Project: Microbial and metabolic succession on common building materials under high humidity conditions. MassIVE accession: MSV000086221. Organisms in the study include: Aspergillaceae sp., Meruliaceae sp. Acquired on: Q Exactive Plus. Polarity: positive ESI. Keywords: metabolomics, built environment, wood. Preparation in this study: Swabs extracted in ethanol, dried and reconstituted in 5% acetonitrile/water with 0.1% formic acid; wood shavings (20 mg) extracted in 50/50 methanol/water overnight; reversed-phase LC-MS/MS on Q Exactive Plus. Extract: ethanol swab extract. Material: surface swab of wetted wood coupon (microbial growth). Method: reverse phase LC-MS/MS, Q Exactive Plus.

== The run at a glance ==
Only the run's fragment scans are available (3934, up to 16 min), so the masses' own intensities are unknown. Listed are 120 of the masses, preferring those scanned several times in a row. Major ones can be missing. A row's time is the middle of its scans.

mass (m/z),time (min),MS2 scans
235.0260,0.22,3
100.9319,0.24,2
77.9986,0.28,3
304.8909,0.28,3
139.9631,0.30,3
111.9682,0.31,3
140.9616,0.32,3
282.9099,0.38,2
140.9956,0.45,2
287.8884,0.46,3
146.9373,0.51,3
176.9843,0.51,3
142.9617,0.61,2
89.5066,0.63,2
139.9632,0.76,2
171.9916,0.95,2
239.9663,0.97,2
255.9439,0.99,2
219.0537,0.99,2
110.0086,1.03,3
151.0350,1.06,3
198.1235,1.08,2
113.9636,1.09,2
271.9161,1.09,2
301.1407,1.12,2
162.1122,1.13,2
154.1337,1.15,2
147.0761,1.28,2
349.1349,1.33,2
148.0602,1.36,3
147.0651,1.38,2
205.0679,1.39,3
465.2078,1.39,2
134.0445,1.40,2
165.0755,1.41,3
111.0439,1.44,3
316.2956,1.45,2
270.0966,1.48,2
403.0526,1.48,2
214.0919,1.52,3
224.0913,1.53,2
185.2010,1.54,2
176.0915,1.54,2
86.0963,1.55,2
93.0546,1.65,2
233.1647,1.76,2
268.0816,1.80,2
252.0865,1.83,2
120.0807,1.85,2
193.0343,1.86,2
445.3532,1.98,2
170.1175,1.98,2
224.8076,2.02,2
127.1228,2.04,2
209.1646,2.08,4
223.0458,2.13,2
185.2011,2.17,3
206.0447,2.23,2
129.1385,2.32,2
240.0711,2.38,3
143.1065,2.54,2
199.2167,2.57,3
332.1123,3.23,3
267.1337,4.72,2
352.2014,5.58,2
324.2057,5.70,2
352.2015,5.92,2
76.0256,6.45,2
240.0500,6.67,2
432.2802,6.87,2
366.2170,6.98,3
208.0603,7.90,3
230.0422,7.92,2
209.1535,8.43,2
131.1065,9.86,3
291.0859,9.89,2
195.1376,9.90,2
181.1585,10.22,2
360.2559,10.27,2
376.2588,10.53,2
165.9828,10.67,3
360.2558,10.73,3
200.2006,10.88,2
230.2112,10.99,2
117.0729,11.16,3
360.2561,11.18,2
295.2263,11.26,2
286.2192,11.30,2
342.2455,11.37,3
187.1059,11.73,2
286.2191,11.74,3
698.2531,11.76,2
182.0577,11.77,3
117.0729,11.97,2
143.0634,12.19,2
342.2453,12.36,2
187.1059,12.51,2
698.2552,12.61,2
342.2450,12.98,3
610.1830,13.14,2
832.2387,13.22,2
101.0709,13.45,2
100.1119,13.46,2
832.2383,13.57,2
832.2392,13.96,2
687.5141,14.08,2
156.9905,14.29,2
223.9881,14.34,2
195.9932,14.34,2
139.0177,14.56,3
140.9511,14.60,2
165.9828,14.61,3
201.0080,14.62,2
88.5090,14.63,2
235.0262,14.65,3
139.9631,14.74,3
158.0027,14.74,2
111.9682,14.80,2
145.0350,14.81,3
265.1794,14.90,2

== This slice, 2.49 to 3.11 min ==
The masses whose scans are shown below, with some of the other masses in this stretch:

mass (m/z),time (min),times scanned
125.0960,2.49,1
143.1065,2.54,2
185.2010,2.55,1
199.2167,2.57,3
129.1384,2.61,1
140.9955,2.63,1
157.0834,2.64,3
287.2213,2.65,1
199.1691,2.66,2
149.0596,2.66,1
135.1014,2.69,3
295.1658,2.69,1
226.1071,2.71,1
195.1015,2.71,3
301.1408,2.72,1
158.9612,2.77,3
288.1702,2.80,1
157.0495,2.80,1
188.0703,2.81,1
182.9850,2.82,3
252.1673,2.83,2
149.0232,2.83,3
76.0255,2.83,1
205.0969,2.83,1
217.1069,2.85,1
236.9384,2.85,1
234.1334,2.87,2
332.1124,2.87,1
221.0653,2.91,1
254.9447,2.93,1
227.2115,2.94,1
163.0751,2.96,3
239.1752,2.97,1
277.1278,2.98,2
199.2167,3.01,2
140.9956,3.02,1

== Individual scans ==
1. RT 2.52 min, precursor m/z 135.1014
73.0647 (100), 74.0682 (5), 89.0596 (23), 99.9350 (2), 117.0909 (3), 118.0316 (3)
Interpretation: Composition C6H15O3+; not identified further. (p = 1.00).
Assigned peaks:
- 89.0596 C4H9O2+ loss of C2H6O
- 73.0647 C4H9O+ loss of C2H6O2

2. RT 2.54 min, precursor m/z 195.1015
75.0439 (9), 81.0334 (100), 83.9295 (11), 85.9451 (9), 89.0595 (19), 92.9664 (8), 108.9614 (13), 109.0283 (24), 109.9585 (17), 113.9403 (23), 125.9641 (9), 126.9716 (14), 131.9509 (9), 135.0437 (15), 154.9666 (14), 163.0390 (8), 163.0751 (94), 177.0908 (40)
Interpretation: Likely formula C11H14O3 ([M+H]+, ion C11H15O3+). (p = 0.92).
Assigned peaks:
- 177.0908 C11H13O2+ loss of H2O
- 163.0751 C10H11O2+ loss of CH4O
- 135.0437 C8H7O2+ loss of C3H8O
- 109.0283 C6H5O2+ loss of C5H10O
- 81.0334 C5H5O+ loss of C6H10O2
- 75.0439 C3H7O2+ loss of C8H8O

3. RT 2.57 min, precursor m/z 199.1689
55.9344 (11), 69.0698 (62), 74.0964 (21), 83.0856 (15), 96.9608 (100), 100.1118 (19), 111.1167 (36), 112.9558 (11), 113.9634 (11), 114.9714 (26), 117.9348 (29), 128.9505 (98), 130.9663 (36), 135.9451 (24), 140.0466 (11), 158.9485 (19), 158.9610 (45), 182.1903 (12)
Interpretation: Ion formula probably C12H23O2+.

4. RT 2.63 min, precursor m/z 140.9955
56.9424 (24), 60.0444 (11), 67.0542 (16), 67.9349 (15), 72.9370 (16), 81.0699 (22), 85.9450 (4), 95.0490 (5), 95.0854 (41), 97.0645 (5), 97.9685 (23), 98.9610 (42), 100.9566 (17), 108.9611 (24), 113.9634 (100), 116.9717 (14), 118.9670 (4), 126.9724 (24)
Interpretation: Likely inorganic or metal-containing ion. (p = 0.80)

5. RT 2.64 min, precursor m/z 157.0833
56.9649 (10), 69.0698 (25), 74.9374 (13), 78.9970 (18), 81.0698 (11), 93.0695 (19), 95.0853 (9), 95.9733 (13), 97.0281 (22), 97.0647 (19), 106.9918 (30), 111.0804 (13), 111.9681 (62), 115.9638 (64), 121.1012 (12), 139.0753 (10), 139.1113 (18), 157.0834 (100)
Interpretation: Ion formula probably C6H14NaO3+. This scan alone may not settle the call. Some main peaks are unassigned, so the spectrum may be mixed.

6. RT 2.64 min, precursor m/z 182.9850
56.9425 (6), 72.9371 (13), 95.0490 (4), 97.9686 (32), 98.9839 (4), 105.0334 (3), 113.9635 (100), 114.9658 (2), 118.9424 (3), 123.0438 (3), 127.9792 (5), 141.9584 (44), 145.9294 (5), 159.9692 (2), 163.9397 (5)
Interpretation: Likely inorganic or metal-containing ion. (p = 0.80)

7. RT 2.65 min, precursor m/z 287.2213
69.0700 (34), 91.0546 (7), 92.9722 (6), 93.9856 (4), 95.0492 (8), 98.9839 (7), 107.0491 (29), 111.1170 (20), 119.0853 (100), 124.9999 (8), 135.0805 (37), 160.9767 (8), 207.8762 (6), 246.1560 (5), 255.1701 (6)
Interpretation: Likely 2,2,4-Trimethyl-1,3-pentadienol diisobutyrate, CC(C)C(=O)OCC(C)(C)C(OC(=O)C(C)C)C(C)C (C16H30O4, [M+H]+). (p = 0.80).
Ranked candidates for C16H30O4 [M+H]+:
- 2,2,4-Trimethyl-1,3-pentadienol diisobutyrate, CC(C)C(=O)OCC(C)(C)C(OC(=O)C(C)C)C(C)C, p=0.80
- something else, p=0.20
Assigned peaks:
- 135.0805 C9H11O+
- 119.0853 C9H11+
- 111.1170 C8H15+ loss of C8H16O4
- 107.0491 C7H7O+
- 95.0492 C6H7O+
- 91.0546 C7H7+
- 69.0700 C5H9+

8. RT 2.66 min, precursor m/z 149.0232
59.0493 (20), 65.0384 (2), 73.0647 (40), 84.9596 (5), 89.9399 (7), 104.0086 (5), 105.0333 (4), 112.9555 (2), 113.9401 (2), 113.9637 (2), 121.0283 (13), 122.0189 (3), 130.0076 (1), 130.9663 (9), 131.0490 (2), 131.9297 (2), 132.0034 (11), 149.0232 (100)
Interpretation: Ion formula probably C8H5O3+. The call may need more than this one scan.

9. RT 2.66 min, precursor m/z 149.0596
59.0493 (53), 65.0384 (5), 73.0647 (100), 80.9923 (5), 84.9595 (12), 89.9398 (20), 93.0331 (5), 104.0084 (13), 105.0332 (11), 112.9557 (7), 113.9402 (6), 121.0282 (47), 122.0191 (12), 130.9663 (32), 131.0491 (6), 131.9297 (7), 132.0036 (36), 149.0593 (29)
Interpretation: Composition C9H9O2+; not identified further.

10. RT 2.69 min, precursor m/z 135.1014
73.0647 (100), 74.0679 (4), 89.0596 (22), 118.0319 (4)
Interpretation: Composition C6H15O3+; not identified further. (p = 1.00).
Assigned peaks:
- 89.0596 C4H9O2+ loss of C2H6O
- 73.0647 C4H9O+ loss of C2H6O2

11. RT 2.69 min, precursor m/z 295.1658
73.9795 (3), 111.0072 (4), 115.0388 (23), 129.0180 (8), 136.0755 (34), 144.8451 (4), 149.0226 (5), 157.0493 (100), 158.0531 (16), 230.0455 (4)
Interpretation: Ion formula probably C15H23N2O4+. (p = 0.57).
Ranked candidates for C15H22N2O4 [M+H]+:
- H-Tyr-Ile-OH, CCC(C)C(NC(=O)C(N)Cc1ccc(O)cc1)C(=O)O, p=0.10
- H-Tyr-Leu-OH, CC(C)CC(NC(=O)C(N)Cc1ccc(O)cc1)C(=O)O, p=0.09
- something else, p=0.81
Assigned peaks:
- 157.0493 C7H9O4+ loss of C8H14N2
- 149.0226 C8H5O3+ loss of C7H18N2O
- 136.0755 C8H10NO+ loss of C7H13NO3
- 129.0180 C5H5O4+ loss of C10H18N2
- 115.0388 C5H7O3+ loss of C10H16N2O

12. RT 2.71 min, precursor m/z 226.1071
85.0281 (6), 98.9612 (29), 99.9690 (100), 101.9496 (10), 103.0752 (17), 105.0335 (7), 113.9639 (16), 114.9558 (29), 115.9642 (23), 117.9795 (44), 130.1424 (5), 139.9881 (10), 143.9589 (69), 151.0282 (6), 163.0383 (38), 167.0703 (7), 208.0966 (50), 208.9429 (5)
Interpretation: Composition C11H16NO4+; not identified further. This scan alone may not settle the call. Some main peaks are unassigned, so the spectrum may be mixed.

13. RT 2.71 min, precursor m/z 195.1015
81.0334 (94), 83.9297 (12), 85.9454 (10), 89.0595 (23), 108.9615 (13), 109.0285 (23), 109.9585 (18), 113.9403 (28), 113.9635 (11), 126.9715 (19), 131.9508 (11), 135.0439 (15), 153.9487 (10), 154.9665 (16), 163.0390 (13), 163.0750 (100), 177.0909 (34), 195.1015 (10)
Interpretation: Likely formula C11H14O3 ([M+H]+, ion C11H15O3+). (p = 0.92).
Assigned peaks:
- 195.1015 precursor
- 177.0909 C11H13O2+ loss of H2O
- 163.0750 C10H11O2+ loss of CH4O
- 135.0439 C8H7O2+ loss of C3H8O
- 109.0285 C6H5O2+ loss of C5H10O
- 81.0334 C5H5O+ loss of C6H10O2

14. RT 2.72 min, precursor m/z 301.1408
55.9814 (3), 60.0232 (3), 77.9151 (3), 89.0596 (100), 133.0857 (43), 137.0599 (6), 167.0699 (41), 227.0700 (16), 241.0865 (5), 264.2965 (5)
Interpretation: Likely formula C16H22O4 ([M+Na]+, ion C16H22NaO4+). (p = 0.89).
Assigned peaks:
- 167.0699 C9H11O3+ loss of C7H11NaO
- 137.0599 C8H9O2+ loss of C8H13NaO2

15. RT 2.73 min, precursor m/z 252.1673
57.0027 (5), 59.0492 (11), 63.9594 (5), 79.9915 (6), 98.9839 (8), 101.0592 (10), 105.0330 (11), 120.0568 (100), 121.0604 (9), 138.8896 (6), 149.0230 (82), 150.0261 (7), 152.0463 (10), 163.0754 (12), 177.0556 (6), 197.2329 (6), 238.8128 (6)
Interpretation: Likely formula C15H22O3 ([M+H]+, ion C15H23O3+). What was isolated is the M+1 isotope of that ion. (p = 0.89)

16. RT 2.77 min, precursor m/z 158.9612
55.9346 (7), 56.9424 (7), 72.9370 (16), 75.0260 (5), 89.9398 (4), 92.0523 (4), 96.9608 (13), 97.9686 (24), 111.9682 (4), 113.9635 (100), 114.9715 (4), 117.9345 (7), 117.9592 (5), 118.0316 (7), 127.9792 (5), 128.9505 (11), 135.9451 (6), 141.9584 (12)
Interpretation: Likely inorganic or metal-containing ion. (p = 0.80)

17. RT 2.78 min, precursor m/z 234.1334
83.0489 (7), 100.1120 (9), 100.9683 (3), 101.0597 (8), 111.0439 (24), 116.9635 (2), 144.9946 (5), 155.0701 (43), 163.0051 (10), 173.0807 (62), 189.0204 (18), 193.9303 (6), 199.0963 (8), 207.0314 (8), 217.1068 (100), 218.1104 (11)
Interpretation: Composition C10H20NO5+; not identified further. (p = 1.00).
Assigned peaks:
- 217.1068 C10H17O5+ loss of NH3
- 199.0963 C10H15O4+ loss of H2O + NH3
- 173.0807 C8H13O4+ loss of C2H7NO
- 155.0701 C8H11O3+
- 111.0439 C6H7O2+
- 101.0597 C5H9O2+ loss of C5H11NO3
- 83.0489 C5H7O+ loss of C5H13NO4

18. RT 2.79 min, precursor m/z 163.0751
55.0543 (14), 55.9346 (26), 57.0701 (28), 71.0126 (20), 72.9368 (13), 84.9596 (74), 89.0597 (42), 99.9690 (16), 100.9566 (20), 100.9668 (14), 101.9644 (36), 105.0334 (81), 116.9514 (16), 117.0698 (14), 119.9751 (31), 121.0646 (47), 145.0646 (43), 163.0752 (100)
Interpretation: Likely formula C10H10O2 ([M+H]+, ion C10H11O2+).

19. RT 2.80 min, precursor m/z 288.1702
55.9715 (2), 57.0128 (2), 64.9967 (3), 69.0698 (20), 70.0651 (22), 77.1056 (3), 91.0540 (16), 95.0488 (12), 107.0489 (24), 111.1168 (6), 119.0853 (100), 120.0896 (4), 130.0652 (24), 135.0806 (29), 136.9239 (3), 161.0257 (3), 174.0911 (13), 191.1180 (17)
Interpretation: Ion formula probably C16H22N3O2+. (p = 0.85).
Assigned peaks:
- 191.1180 C11H15N2O+ loss of C5H7NO
- 174.0911 C11H12NO+ loss of C5H10N2O
- 135.0806 C9H11O+ loss of C7H11N3O
- 130.0652 C9H8N+ loss of C7H14N2O2
- 119.0853 C9H11+ loss of C7H11N3O2
- 111.1168 C8H15+ loss of C8H7N3O2
- 107.0489 C7H7O+ loss of C9H15N3O
- 95.0488 C6H7O+ loss of C10H15N3O
- 91.0540 C7H7+ loss of C9H15N3O2
- 70.0651 C4H8N+
- 69.0698 C5H9+

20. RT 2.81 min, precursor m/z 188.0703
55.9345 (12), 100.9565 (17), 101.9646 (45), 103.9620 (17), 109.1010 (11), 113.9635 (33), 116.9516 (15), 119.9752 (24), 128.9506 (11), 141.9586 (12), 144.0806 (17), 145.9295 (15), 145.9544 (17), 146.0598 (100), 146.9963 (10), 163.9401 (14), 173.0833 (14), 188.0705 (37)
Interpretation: Composition C11H10NO2+; not identified further. This scan alone may not settle the call. Some main peaks are unassigned, so the spectrum may be mixed.

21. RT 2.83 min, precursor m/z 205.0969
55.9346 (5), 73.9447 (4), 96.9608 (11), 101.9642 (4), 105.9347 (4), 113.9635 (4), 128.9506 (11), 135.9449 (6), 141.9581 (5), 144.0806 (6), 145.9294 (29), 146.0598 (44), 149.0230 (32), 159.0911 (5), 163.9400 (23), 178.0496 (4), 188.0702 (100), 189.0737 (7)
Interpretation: Likely formula C11H12N2O2 ([M+H]+, ion C11H13N2O2+). (p = 0.83).
Ranked candidates for C11H12N2O2 [M+H]+:
- 2-(1H-indol-3-ylmethylamino)acetic acid, O=C(O)CNCc1c[nH]c2ccccc12, p=0.15
- Tryptophan, NC(Cc1c[nH]c2ccccc12)C(=O)O, p=0.09
- something else, p=0.76
Assigned peaks:
- 188.0702 C11H10NO2+ loss of NH3
- 159.0911 C10H11N2+ loss of CH2O2
- 146.0598 C9H8NO+ loss of C2H5NO
- 144.0806 C10H10N+ loss of CH3NO2

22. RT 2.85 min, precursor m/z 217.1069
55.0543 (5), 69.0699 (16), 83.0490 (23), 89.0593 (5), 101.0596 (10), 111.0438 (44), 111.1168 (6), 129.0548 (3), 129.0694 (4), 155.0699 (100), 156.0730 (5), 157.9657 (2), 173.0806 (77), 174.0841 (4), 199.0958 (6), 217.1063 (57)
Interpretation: Composition C10H17O5+; not identified further. (p = 0.99).
Assigned peaks:
- 217.1063 precursor
- 199.0958 C10H15O4+ loss of H2O
- 173.0806 C8H13O4+ loss of C2H4O
- 155.0699 C8H11O3+ loss of C2H6O2
- 111.1168 C8H15+ loss of C2H2O5
- 111.0438 C6H7O2+ loss of C4H10O3
- 101.0596 C5H9O2+ loss of C5H8O3
- 89.0593 C4H9O2+ loss of C6H8O3
- 83.0490 C5H7O+ loss of C5H10O4
- 69.0699 C5H9+ loss of C5H8O5
- 55.0543 C4H7+ loss of C6H10O5

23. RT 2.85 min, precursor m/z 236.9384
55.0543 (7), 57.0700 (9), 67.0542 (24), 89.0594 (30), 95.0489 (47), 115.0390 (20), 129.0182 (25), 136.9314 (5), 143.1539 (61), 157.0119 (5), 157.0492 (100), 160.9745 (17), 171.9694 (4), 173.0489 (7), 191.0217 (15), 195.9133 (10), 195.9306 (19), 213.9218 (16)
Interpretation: No annotation.

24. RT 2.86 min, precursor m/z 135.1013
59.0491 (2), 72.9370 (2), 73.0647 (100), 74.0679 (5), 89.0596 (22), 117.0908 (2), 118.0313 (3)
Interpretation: Composition C6H15O3+; not identified further. (p = 1.00). Class: Organooxygen compounds.
Assigned peaks:
- 89.0596 C4H9O2+ loss of C2H6O
- 73.0647 C4H9O+ loss of C2H6O2

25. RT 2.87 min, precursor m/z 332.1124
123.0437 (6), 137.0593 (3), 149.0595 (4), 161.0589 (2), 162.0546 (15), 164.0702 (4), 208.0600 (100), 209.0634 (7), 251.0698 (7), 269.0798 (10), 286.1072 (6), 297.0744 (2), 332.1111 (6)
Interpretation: Likely formula C17H17NO6 ([M+H]+, ion C17H18NO6+). (p = 1.00). Class: Isoquinolines and derivatives.
Ranked candidates for C17H17NO6 [M+H]+:
- O=C(O)C1(Cc2ccc(O)c(O)c2)NCCc2cc(O)c(O)cc21, p=0.16
- O=C(O)C1Cc2cc(O)c(O)cc2C(Cc2ccc(O)c(O)c2)N1 (in silico), p=0.16
- something else, p=0.68
Assigned peaks:
- 332.1111 precursor
- 286.1072 C16H16NO4+ loss of CH2O2
- 269.0798 C16H13O4+ loss of CH5NO2
- 251.0698 C16H11O3+
- 208.0600 C10H10NO4+ loss of C7H8O2
- 162.0546 C9H8NO2+ loss of C8H10O4
- 123.0437 C7H7O2+

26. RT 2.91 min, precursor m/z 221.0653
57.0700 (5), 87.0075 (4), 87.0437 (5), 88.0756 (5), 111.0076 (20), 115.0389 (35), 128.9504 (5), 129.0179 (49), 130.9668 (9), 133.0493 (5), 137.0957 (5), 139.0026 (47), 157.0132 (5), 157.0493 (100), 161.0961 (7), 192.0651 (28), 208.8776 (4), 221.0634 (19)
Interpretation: Likely formula C8H12O7 ([M+H]+, ion C8H13O7+). (p = 0.95).
Ranked candidates for C8H12O7 [M+H]+:
- 2-(2-ethoxy-2-oxoethyl)-2-hydroxybutanedioic acid, CCOC(=O)CC(O)(CC(=O)O)C(=O)O, p=0.11
- something else, p=0.89
Assigned peaks:
- 221.0634 precursor
- 157.0493 C7H9O4+ loss of CH2O2 + H2O
- 157.0132 C6H5O5+
- 133.0493 C5H9O4+ loss of C3H4O3
- 129.0179 C5H5O4+ loss of C3H8O3
- 115.0389 C5H7O3+ loss of C3H6O4
- 111.0076 C5H3O3+
- 87.0437 C4H7O2+ loss of C4H6O5
- 87.0075 C3H3O3+ loss of C5H10O4
- 57.0700 C4H9+ loss of C4H4O7

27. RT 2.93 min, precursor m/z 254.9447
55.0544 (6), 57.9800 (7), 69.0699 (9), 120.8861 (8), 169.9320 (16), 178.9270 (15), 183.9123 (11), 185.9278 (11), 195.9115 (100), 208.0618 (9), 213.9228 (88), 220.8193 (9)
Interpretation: Likely inorganic or metal-containing ion. (p = 0.80)

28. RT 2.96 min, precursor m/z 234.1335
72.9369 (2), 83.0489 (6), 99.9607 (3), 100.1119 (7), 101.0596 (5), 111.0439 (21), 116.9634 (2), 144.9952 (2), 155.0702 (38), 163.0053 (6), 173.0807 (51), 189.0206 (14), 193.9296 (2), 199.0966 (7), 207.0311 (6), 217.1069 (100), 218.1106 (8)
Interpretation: Composition C10H20NO5+; not identified further. (p = 1.00).
Assigned peaks:
- 217.1069 C10H17O5+ loss of NH3
- 199.0966 C10H15O4+ loss of H2O + NH3
- 173.0807 C8H13O4+ loss of C2H7NO
- 155.0702 C8H11O3+
- 111.0439 C6H7O2+
- 101.0596 C5H9O2+ loss of C5H11NO3
- 83.0489 C5H7O+ loss of C5H13NO4

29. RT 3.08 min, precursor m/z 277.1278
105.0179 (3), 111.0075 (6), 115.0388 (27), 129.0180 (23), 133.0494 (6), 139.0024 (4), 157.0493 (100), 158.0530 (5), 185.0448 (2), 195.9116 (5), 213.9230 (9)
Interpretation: Putatively Triethyl citrate (C12H20O7, [M+H]+): OC(CC(=O)OCC)(CC(=O)OCC)C(=O)OCC.
Assigned peaks:
- 157.0493 C7H9O4+ loss of C5H12O3
- 133.0494 C5H9O4+ loss of C7H12O3
- 129.0180 C5H5O4+ loss of C7H16O3
- 115.0388 C5H7O3+ loss of C7H14O4
- 111.0075 C5H3O3+
- 105.0179 C3H5O4+ loss of C9H16O3

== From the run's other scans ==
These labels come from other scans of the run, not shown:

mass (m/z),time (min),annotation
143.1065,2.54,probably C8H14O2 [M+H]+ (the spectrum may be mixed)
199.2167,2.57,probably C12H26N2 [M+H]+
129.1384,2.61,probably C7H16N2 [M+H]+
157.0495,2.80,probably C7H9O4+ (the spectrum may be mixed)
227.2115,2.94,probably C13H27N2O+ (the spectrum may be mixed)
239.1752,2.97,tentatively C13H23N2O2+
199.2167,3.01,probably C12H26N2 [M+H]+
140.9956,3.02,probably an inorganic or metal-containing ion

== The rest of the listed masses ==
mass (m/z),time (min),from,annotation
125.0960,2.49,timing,probably [M+H-H2O]+ of the molecule that gives 143.1065 (C8H14O2)
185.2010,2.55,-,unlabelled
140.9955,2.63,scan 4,probably an inorganic or metal-containing ion
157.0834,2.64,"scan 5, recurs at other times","tentatively C6H14NaO3+ (the spectrum may be mixed) (perhaps background, or a peak's tail)"
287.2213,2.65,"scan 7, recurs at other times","likely 2,2,4-Trimethyl-1,3-pentadienol diisobutyrate, C16H30O4 [M+H]+, usually a lab contaminant (perhaps background, or a peak's tail)"
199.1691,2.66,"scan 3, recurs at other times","tentatively C12H23O2+ (perhaps background, or a peak's tail)"
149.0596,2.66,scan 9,probably C9H9O2+
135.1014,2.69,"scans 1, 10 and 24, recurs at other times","C6H15O3+ (perhaps background, or a peak's tail)"
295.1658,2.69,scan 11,tentatively C15H23N2O4+
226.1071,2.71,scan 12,probably C11H16NO4+ (the spectrum may be mixed)
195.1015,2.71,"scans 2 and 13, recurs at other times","probably C11H14O3 [M+H]+ (perhaps background, or a peak's tail)"
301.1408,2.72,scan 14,probably C16H22O4 [M+Na]+
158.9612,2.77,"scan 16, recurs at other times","probably an inorganic or metal-containing ion (perhaps background, or a peak's tail)"
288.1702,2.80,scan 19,tentatively C16H22N3O2+
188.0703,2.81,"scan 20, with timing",probably [M+H-NH3]+ of the molecule that gives 205.0969 (C11H12N2O2)
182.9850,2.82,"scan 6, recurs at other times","probably an inorganic or metal-containing ion (perhaps background, or a peak's tail)"
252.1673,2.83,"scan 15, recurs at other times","perhaps an isotope peak of C15H23O3+ (perhaps background, or a peak's tail)"
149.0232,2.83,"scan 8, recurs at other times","tentatively C8H5O3+ (perhaps background, or a peak's tail)"
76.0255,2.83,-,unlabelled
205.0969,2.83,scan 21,probably C11H12N2O2 [M+H]+
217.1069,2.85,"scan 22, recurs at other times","C10H17O5+ (perhaps background, or a peak's tail)"
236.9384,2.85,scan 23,unlabelled
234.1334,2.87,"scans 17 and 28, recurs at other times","C10H20NO5+ (perhaps background, or a peak's tail)"
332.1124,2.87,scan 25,probably C17H17NO6 [M+H]+
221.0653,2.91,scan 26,probably C8H12O7 [M+H]+
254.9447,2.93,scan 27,probably an inorganic or metal-containing ion
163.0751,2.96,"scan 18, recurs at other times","probably C10H10O2 [M+H]+ (perhaps background, or a peak's tail)"
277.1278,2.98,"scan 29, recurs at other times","putatively Triethyl citrate, C12H20O7 [M+H]+, usually a lab contaminant (perhaps background, or a peak's tail)"

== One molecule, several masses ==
- At 2.54 min, 2 masses probably come from one molecule, C8H14O2: 143.1065 [M+H]+ and 125.0960 [M+H-H2O]+.
- At 2.83 min, 2 masses probably come from one molecule, C11H12N2O2: 205.0969 [M+H]+ and 188.0703 [M+H-NH3]+.